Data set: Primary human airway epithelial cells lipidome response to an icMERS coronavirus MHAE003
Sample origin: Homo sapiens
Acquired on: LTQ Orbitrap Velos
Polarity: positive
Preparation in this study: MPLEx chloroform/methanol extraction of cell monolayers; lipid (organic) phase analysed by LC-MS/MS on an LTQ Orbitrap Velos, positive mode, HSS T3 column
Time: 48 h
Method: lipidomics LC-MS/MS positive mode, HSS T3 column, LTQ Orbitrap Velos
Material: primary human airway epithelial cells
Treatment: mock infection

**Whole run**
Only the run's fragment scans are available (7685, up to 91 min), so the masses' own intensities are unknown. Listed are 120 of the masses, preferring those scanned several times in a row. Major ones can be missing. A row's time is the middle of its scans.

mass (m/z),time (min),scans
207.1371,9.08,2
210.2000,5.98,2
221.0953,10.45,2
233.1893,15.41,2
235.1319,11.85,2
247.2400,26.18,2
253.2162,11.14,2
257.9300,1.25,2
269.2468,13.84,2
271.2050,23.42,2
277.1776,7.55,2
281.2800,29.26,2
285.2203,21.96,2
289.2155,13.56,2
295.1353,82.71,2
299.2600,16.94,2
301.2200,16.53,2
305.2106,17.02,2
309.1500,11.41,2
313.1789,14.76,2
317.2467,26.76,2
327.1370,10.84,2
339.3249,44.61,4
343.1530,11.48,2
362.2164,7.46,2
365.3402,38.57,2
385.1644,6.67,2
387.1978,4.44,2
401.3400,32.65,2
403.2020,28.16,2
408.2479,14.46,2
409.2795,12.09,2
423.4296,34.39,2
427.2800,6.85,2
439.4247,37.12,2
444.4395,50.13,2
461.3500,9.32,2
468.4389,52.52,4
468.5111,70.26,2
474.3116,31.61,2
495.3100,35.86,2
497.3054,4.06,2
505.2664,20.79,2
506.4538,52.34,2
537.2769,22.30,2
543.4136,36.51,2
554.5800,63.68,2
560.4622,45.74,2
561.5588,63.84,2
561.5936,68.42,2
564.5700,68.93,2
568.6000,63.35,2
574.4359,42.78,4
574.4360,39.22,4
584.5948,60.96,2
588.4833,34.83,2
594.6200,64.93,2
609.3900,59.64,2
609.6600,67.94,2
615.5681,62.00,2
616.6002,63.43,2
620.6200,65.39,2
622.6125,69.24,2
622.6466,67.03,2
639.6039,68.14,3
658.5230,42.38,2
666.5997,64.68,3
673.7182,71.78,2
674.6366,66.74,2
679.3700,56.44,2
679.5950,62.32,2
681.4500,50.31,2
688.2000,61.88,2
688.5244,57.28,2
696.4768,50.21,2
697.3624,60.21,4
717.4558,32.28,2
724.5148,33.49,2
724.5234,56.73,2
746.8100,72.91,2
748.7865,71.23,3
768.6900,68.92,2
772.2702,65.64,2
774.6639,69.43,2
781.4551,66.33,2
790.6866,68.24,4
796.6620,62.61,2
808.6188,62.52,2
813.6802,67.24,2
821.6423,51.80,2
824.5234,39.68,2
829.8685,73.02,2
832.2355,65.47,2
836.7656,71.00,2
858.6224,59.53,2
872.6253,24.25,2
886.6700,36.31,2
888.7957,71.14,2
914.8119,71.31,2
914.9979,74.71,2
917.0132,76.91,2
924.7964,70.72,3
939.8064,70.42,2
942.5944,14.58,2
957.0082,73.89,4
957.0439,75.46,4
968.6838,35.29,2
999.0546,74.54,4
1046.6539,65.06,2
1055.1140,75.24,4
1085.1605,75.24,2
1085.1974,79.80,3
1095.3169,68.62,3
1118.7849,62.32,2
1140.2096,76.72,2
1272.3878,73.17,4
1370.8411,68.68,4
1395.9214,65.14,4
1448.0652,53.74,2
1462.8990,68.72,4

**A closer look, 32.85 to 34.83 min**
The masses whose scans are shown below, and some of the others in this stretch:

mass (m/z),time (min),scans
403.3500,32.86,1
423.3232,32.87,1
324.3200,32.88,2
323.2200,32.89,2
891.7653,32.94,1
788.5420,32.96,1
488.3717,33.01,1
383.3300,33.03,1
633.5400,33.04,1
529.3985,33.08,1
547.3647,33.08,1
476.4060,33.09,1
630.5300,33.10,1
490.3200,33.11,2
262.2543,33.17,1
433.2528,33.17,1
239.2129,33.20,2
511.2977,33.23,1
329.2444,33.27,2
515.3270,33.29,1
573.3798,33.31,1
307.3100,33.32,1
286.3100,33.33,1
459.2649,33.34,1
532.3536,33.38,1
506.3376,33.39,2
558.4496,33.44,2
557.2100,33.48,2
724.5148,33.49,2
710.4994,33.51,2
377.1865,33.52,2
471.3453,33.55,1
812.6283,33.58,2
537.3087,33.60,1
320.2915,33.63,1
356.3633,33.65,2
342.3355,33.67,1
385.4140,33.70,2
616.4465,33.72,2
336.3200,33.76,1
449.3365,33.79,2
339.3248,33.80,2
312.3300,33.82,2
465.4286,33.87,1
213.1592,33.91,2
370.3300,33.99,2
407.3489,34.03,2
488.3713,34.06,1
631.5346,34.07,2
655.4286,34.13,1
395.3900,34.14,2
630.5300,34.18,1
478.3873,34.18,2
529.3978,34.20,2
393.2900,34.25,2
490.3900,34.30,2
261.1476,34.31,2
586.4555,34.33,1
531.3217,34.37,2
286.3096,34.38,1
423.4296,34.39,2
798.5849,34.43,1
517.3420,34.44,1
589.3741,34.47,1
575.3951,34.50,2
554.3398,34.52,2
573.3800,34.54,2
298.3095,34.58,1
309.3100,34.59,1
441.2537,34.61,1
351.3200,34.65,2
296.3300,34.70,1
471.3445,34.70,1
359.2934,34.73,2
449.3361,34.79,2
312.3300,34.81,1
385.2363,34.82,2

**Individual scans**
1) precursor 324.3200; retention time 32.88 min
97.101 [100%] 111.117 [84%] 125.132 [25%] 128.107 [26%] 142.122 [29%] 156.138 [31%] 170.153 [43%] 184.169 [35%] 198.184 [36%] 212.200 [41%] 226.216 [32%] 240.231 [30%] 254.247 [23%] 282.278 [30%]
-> By mass alone: 111.117 C8H15+, 97.101 C7H13+.

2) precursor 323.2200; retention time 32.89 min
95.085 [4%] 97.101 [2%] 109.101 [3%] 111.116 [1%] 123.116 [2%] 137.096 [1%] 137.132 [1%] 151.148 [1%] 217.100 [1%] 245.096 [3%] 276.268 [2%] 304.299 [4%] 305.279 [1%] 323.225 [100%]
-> By mass alone: 151.148 C11H19+, 137.132 C10H17+, 123.116 C9H15+, 111.116 C8H15+, 109.101 C8H13+, 97.101 C7H13+, 95.085 C7H11+.

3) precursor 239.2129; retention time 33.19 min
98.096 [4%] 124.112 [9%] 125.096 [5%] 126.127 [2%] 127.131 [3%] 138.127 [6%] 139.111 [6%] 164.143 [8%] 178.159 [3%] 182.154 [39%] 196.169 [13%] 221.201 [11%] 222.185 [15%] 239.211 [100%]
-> C14H27N2O+; most likely C14H26N2O as [M+H]+. No structure assigned. Estimated probability 0.72.
Peak formulas, by exact mass: 98.096 C6H12N+ (C8H15NO lost); 124.112 C8H14N+ (C6H13NO lost); 125.096 C8H13O+ (C6H14N2 lost); 126.127 C8H16N+ (C6H11NO lost); 138.127 C9H16N+ (C5H11NO lost); 139.111 C9H15O+ (C5H12N2 lost); 164.143 C11H18N+ (C3H9NO lost); 178.159 C12H20N+ (C2H7NO lost); 182.154 C11H20NO+ (C3H7N lost); 196.169 C12H22NO+ (C2H5N lost); 221.201 C14H25N2+ (H2O lost); 222.185 C14H24NO+ (NH3 lost); 239.211 precursor

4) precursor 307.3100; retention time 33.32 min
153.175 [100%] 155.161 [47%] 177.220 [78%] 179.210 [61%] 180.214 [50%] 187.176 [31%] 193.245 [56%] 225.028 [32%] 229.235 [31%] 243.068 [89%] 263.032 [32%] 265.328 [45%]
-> Tentative composition C20H39N2+. A better scan would help confirm this. Some main peaks are unassigned, so the spectrum may be mixed.

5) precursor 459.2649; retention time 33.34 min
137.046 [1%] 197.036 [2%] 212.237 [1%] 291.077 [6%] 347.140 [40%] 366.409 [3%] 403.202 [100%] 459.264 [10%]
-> Tentative composition C27H40O4P+. Estimated probability 0.54.
Peak formulas, by exact mass: 291.077 C15H16O4P+ (C12H24 lost); 347.140 C19H24O4P+ (C8H16 lost); 403.202 C23H32O4P+ (C4H8 lost); 459.264 precursor

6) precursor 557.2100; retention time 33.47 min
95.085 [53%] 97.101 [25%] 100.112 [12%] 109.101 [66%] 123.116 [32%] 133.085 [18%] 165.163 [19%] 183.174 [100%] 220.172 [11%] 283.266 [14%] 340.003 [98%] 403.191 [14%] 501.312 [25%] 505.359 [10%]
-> By mass alone: 165.163 C12H21+, 123.116 C9H15+, 109.101 C8H13+, 100.112 C6H14N+, 97.101 C7H13+, 95.085 C7H11+.

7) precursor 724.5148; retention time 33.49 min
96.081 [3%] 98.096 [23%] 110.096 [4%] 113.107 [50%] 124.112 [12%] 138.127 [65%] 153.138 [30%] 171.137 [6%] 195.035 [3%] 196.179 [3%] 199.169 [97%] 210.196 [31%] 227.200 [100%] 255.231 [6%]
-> By mass alone: 153.138 C9H17N2+, 138.127 C9H16N+, 124.112 C8H14N+, 113.107 C6H13N2+, 98.096 C6H12N+.

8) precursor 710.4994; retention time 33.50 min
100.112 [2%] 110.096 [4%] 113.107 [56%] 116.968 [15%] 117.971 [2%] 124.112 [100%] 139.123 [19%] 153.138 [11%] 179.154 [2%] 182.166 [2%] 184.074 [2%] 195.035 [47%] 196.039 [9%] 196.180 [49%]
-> By mass alone: 153.138 C9H17N2+, 139.123 C8H15N2+, 124.112 C8H14N+, 113.107 C6H13N2+.

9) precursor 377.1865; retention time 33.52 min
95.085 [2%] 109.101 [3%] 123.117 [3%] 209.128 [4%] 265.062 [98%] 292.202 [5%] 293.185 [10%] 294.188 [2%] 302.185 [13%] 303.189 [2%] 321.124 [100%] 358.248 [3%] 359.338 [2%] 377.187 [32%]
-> Tentative composition C21H30O4P+. Estimated probability 0.65.
Possible structures for C21H29O4P [M+H]+ (probability): bis(4-tert-butylphenyl) methyl phosphate, COP(=O)(Oc1ccc(C(C)(C)C)cc1)Oc1ccc(C(C)(C)C)cc1 10%; bis(2-tert-butylphenyl) methyl phosphate, COP(=O)(Oc1ccccc1C(C)(C)C)Oc1ccccc1C(C)(C)C 4%; not listed 86%
Peak formulas, by exact mass: 265.062 C13H14O4P+ (C8H16 lost); 321.124 C17H22O4P+ (C4H8 lost); 377.187 precursor

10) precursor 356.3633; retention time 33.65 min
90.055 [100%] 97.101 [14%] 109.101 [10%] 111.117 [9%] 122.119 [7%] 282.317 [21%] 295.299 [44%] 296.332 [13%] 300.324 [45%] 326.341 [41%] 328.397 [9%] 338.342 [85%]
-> By mass alone: 111.117 C8H15+, 109.101 C8H13+, 97.101 C7H13+, 90.055 C3H8NO2+.

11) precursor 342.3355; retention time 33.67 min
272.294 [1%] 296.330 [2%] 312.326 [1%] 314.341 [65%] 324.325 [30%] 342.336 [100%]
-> C21H44NO2+; most likely C21H43NO2 as [M+H]+. No structure assigned. Estimated probability 0.89.
Peak formulas, by exact mass: 314.341 C20H44NO+ (CO lost); 324.325 C21H42NO+ (H2O lost); 342.336 precursor

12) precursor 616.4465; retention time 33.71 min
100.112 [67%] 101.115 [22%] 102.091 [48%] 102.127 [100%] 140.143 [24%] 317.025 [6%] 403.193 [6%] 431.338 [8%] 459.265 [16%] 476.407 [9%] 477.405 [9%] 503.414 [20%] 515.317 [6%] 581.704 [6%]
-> By mass alone: 140.143 C9H18N+, 102.127 C6H16N+, 100.112 C6H14N+.

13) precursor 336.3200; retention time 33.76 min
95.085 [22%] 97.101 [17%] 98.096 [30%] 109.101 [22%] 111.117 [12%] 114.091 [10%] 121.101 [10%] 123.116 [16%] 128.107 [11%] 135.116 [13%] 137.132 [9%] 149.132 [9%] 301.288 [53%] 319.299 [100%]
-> By mass alone: 135.116 C10H15+, 123.116 C9H15+, 121.101 C9H13+, 111.117 C8H15+, 109.101 C8H13+, 98.096 C6H12N+, 97.101 C7H13+, 95.085 C7H11+.

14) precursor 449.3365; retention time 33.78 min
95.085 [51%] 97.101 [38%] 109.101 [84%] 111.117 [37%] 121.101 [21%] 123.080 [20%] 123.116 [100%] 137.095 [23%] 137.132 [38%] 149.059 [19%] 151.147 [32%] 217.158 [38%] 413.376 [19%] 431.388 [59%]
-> By mass alone: 151.147 C11H19+, 137.132 C10H17+, 123.116 C9H15+, 121.101 C9H13+, 111.117 C8H15+, 109.101 C8H13+, 97.101 C7H13+, 95.085 C7H11+.

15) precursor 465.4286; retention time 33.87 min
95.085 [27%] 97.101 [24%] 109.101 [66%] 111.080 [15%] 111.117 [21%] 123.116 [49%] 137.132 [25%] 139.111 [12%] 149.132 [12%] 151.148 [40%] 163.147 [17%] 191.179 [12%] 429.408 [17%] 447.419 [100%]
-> Composition C30H57O3+; not identified further. Estimated probability 0.97.
Peak formulas, by exact mass: 95.085 C7H11+; 97.101 C7H13+; 109.101 C8H13+; 111.080 C7H11O+; 111.117 C8H15+; 123.116 C9H15+; 137.132 C10H17+; 139.111 C9H15O+; 149.132 C11H17+; 151.148 C11H19+; 163.147 C12H19+; 191.179 C14H23+; 429.408 C30H53O+ (2 H2O lost); 447.419 C30H55O2+ (H2O lost)

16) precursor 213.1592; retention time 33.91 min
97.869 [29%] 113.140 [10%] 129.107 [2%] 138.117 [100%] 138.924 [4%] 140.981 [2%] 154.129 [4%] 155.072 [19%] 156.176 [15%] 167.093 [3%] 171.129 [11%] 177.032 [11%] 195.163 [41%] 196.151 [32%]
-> Tentative composition C11H21N2O2+. A better scan would help confirm this. Some main peaks are unassigned, so the spectrum may be mixed.

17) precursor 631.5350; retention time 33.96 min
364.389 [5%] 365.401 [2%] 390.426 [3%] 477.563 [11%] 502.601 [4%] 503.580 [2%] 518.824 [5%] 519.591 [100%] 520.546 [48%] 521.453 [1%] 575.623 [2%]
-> Likely inorganic or metal-containing ion. Estimated probability 0.80.

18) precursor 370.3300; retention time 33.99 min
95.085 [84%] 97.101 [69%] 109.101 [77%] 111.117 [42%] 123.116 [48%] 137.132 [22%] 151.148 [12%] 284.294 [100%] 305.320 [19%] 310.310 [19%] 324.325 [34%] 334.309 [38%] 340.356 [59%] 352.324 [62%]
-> C22H44NO3+; most likely C22H43NO3 as [M+H]+. No structure assigned. Estimated probability 0.80.
Peak formulas, by exact mass: 95.085 C7H11+; 97.101 C7H13+; 109.101 C8H13+; 111.117 C8H15+; 123.116 C9H15+; 137.132 C10H17+; 151.148 C11H19+; 284.294 C18H38NO+ (C4H6O2 lost); 310.310 C20H40NO+ (C2H4O2 lost); 324.325 C21H42NO+ (CH2O2 lost); 334.309 C22H40NO+ (2 H2O lost)

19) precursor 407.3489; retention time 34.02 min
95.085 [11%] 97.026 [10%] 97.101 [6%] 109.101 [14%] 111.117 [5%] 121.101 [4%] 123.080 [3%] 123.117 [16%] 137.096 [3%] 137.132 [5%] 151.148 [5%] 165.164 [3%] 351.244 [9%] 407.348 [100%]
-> Tentative composition C24H48NaO3+. Estimated probability 0.74.
Peak formulas, by exact mass: 95.085 C7H11+; 97.026 C3H6NaO2+; 97.101 C7H13+; 109.101 C8H13+; 111.117 C8H15+; 121.101 C9H13+; 123.080 C8H11O+; 123.117 C9H15+; 137.096 C9H13O+; 137.132 C10H17+; 151.148 C11H19+; 165.164 C12H21+; 407.348 precursor

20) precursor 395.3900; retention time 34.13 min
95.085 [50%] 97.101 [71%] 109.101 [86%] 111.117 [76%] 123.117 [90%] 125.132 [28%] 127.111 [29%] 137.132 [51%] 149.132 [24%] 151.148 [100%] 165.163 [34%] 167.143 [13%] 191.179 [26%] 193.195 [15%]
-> C26H51O2+; most likely C26H50O2 as [M+H]+. No structure assigned. Estimated probability 0.81.
Peak formulas, by exact mass: 95.085 C7H11+; 97.101 C7H13+; 109.101 C8H13+; 111.117 C8H15+; 123.117 C9H15+; 125.132 C9H17+; 127.111 C8H15O+; 137.132 C10H17+; 149.132 C11H17+; 151.148 C11H19+; 165.163 C12H21+; 167.143 C11H19O+; 191.179 C14H23+; 193.195 C14H25+

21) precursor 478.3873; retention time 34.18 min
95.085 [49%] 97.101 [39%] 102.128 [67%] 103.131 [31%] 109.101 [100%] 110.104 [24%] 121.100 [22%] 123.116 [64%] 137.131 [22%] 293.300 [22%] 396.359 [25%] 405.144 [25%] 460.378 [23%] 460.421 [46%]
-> Tentative composition C29H52NO4+. Estimated probability 0.88.
Peak formulas, by exact mass: 95.085 C7H11+; 97.101 C7H13+; 102.128 C6H16N+; 109.101 C8H13+; 123.116 C9H15+; 460.378 C29H50NO3+ (H2O lost)

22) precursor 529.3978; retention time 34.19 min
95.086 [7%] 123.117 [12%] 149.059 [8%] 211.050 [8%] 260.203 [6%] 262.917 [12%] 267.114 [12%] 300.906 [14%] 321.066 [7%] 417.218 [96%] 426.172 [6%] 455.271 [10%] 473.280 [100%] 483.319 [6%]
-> Tentative composition C32H53N2O4+. Another ion of the same compound would help confirm this. Some main peaks are unassigned, so the spectrum may be mixed.

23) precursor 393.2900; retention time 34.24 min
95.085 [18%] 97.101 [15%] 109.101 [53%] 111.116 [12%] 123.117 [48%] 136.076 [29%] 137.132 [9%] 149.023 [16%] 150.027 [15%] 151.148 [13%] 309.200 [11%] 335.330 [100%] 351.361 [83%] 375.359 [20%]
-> By mass alone: 151.148 C11H19+, 137.132 C10H17+, 123.117 C9H15+, 111.116 C8H15+, 109.101 C8H13+, 97.101 C7H13+, 95.085 C7H11+.

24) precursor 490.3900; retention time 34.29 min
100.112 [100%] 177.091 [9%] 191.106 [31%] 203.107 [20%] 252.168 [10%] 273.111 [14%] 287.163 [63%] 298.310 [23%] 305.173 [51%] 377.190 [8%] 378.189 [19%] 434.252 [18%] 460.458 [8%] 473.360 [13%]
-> By mass alone: 100.112 C6H14N+. Candidate ion formulas, none certain: C30H52NO4+, score 0.40.

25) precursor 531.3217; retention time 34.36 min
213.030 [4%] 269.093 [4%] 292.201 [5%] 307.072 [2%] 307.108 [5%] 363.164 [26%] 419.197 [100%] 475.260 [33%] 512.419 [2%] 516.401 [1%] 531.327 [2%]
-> Tentative composition C31H48O5P+. Estimated probability 0.62.
Peak formulas, by exact mass: 213.030 C9H10O4P+; 307.108 C16H20O4P+; 419.197 C23H32O5P+ (C8H16 lost); 475.260 C27H40O5P+ (C4H8 lost); 531.327 precursor

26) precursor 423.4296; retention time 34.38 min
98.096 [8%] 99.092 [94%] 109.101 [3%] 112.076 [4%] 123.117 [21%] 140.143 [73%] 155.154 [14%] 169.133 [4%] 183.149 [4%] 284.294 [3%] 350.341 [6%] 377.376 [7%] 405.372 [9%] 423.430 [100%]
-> [M+H]+ of C27H54N2O; a weak lead is N-(2,2,6,6-tetramethylpiperidin-4-yl)octadecanamide, CCCCCCCCCCCCCCCCCC(=O)NC1CC(C)(C)NC(C)(C)C1 or something close to it. Estimated probability 0.65.
Peak formulas, by exact mass: 98.096 C6H12N+; 99.092 C5H11N2+; 112.076 C6H10NO+; 123.117 C9H15+; 140.143 C9H18N+; 155.154 C9H19N2+; 183.149 C10H19N2O+; 350.341 C23H44NO+ (C4H11N lost); 377.376 C26H49O+ (CH6N2 lost); 423.430 precursor

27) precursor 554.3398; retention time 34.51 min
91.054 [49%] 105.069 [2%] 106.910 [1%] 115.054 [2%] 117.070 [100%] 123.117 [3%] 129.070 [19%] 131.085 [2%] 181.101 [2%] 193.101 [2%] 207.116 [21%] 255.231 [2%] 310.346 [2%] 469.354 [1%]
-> By mass alone: 129.070 C10H9+, 117.070 C9H9+, 91.054 C7H7+. Often a marker: 91.054 (benzyl or tropylium); isomers are possible. Candidate ion formulas, none certain: C26H53NO9P+, score 0.13.

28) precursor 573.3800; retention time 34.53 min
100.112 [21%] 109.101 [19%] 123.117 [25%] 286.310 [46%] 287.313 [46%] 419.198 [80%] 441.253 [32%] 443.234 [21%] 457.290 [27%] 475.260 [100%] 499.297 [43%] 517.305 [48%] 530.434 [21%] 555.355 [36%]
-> By mass alone: 123.117 C9H15+, 109.101 C8H13+, 100.112 C6H14N+.

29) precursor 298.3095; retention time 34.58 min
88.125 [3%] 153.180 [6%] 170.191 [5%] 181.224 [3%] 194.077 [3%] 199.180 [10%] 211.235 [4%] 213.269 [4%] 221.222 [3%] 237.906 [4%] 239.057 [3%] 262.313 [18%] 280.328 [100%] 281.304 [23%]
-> Composition C19H40NO+; not identified further.

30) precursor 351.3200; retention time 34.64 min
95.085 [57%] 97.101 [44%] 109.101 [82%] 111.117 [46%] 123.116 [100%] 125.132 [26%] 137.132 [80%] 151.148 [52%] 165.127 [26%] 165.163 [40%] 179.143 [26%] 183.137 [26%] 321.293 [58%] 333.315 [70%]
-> By mass alone: 151.148 C11H19+, 137.132 C10H17+, 125.132 C9H17+, 123.116 C9H15+, 111.117 C8H15+, 109.101 C8H13+, 97.101 C7H13+, 95.085 C7H11+.

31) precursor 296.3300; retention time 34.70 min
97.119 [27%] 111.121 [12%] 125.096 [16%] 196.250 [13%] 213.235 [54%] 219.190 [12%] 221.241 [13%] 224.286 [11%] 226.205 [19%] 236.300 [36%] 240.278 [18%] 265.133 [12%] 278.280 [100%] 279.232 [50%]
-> Tentative composition C20H42N+. Some main peaks are unassigned, so the spectrum may be mixed.

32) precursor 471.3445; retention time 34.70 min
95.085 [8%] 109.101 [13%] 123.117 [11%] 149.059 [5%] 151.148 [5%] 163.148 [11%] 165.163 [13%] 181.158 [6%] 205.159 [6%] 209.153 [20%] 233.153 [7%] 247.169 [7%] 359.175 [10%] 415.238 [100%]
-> Tentative composition C30H47O4+.

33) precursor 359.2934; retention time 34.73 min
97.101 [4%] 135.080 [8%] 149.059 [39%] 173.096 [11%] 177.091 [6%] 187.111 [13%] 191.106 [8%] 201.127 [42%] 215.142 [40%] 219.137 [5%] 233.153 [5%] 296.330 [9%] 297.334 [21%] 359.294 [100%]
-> Tentative composition C24H39O2+. The call may need more than this one scan. Estimated probability 0.54.
Peak formulas, by exact mass: 97.101 C7H13+; 135.080 C9H11O+; 149.059 C9H9O2+; 173.096 C12H13O+ (C12H26O lost); 177.091 C11H13O2+ (C13H26 lost); 187.111 C13H15O+ (C11H24O lost); 191.106 C12H15O2+ (C12H24 lost); 201.127 C14H17O+ (C10H22O lost); 215.142 C15H19O+ (C9H20O lost); 219.137 C14H19O2+ (C10H20 lost); 233.153 C15H21O2+ (C9H18 lost); 359.294 precursor

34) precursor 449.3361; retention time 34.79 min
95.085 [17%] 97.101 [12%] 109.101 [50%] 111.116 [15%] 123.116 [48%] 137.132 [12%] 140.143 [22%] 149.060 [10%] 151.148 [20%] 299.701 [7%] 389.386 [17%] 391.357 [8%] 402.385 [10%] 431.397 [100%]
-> By mass alone: 151.148 C11H19+, 140.143 C9H18N+, 137.132 C10H17+, 123.116 C9H15+, 111.116 C8H15+, 109.101 C8H13+, 97.101 C7H13+, 95.085 C7H11+.

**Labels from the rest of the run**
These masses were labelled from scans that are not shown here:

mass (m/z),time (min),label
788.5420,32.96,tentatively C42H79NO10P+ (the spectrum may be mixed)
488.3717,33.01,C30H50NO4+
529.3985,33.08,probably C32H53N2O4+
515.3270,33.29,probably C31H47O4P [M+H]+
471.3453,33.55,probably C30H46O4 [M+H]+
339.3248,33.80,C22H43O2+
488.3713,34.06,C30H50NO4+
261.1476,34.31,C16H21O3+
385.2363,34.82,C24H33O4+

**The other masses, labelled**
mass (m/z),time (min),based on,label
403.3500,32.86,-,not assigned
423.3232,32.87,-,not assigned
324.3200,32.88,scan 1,not assigned
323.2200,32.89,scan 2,not assigned
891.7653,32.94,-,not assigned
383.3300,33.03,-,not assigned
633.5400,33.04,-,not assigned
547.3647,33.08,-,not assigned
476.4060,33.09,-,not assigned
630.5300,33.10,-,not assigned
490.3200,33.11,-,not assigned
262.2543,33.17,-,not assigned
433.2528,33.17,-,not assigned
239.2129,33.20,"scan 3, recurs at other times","probably C14H26N2O [M+H]+ (perhaps background, or a peak's tail)"
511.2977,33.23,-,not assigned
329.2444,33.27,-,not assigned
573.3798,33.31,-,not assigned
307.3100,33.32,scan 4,tentatively C20H39N2+ (the spectrum may be mixed)
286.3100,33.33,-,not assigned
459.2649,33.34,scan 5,tentatively C27H40O4P+
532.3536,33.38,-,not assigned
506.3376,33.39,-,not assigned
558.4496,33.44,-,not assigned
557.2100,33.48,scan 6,not assigned
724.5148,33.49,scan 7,not assigned
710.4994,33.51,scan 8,not assigned
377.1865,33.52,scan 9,tentatively C21H30O4P+
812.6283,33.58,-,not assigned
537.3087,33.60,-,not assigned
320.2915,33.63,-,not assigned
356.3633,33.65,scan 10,not assigned
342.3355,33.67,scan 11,probably C21H43NO2 [M+H]+
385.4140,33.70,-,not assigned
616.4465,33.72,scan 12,not assigned
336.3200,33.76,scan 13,not assigned
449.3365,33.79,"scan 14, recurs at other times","not assigned (perhaps background, or a peak's tail)"
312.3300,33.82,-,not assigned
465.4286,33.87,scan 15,C30H57O3+
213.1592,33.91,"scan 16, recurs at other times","tentatively C11H21N2O2+ (the spectrum may be mixed) (perhaps background, or a peak's tail)"
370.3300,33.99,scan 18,probably C22H43NO3 [M+H]+
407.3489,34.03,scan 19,tentatively C24H48NaO3+
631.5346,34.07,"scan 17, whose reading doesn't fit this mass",not assigned
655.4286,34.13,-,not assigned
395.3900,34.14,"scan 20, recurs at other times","probably C26H50O2 [M+H]+ (perhaps background, or a peak's tail)"
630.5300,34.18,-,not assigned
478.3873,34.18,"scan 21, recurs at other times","tentatively C29H52NO4+ (perhaps background, or a peak's tail)"
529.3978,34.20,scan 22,tentatively C32H53N2O4+ (the spectrum may be mixed)
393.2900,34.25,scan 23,not assigned
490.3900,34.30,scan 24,not assigned
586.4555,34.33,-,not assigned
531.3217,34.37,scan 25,tentatively C31H48O5P+
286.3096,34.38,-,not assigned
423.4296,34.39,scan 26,"tentatively N-(2,2,6,6-tetramethylpiperidin-4-yl)octadecanamide or an isomer, C27H54N2O [M+H]+, usually a lab contaminant"
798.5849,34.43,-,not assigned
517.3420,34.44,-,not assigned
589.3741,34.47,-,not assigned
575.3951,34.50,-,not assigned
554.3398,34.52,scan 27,not assigned
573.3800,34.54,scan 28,not assigned
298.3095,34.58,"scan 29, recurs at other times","probably C19H40NO+ (perhaps background, or a peak's tail)"
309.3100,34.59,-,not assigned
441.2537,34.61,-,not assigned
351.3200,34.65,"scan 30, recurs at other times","not assigned (perhaps background, or a peak's tail)"
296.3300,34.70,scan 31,tentatively C20H42N+ (the spectrum may be mixed)
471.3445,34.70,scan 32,tentatively C30H47O4+
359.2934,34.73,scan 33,tentatively C24H39O2+
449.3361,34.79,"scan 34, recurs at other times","not assigned (perhaps background, or a peak's tail)"
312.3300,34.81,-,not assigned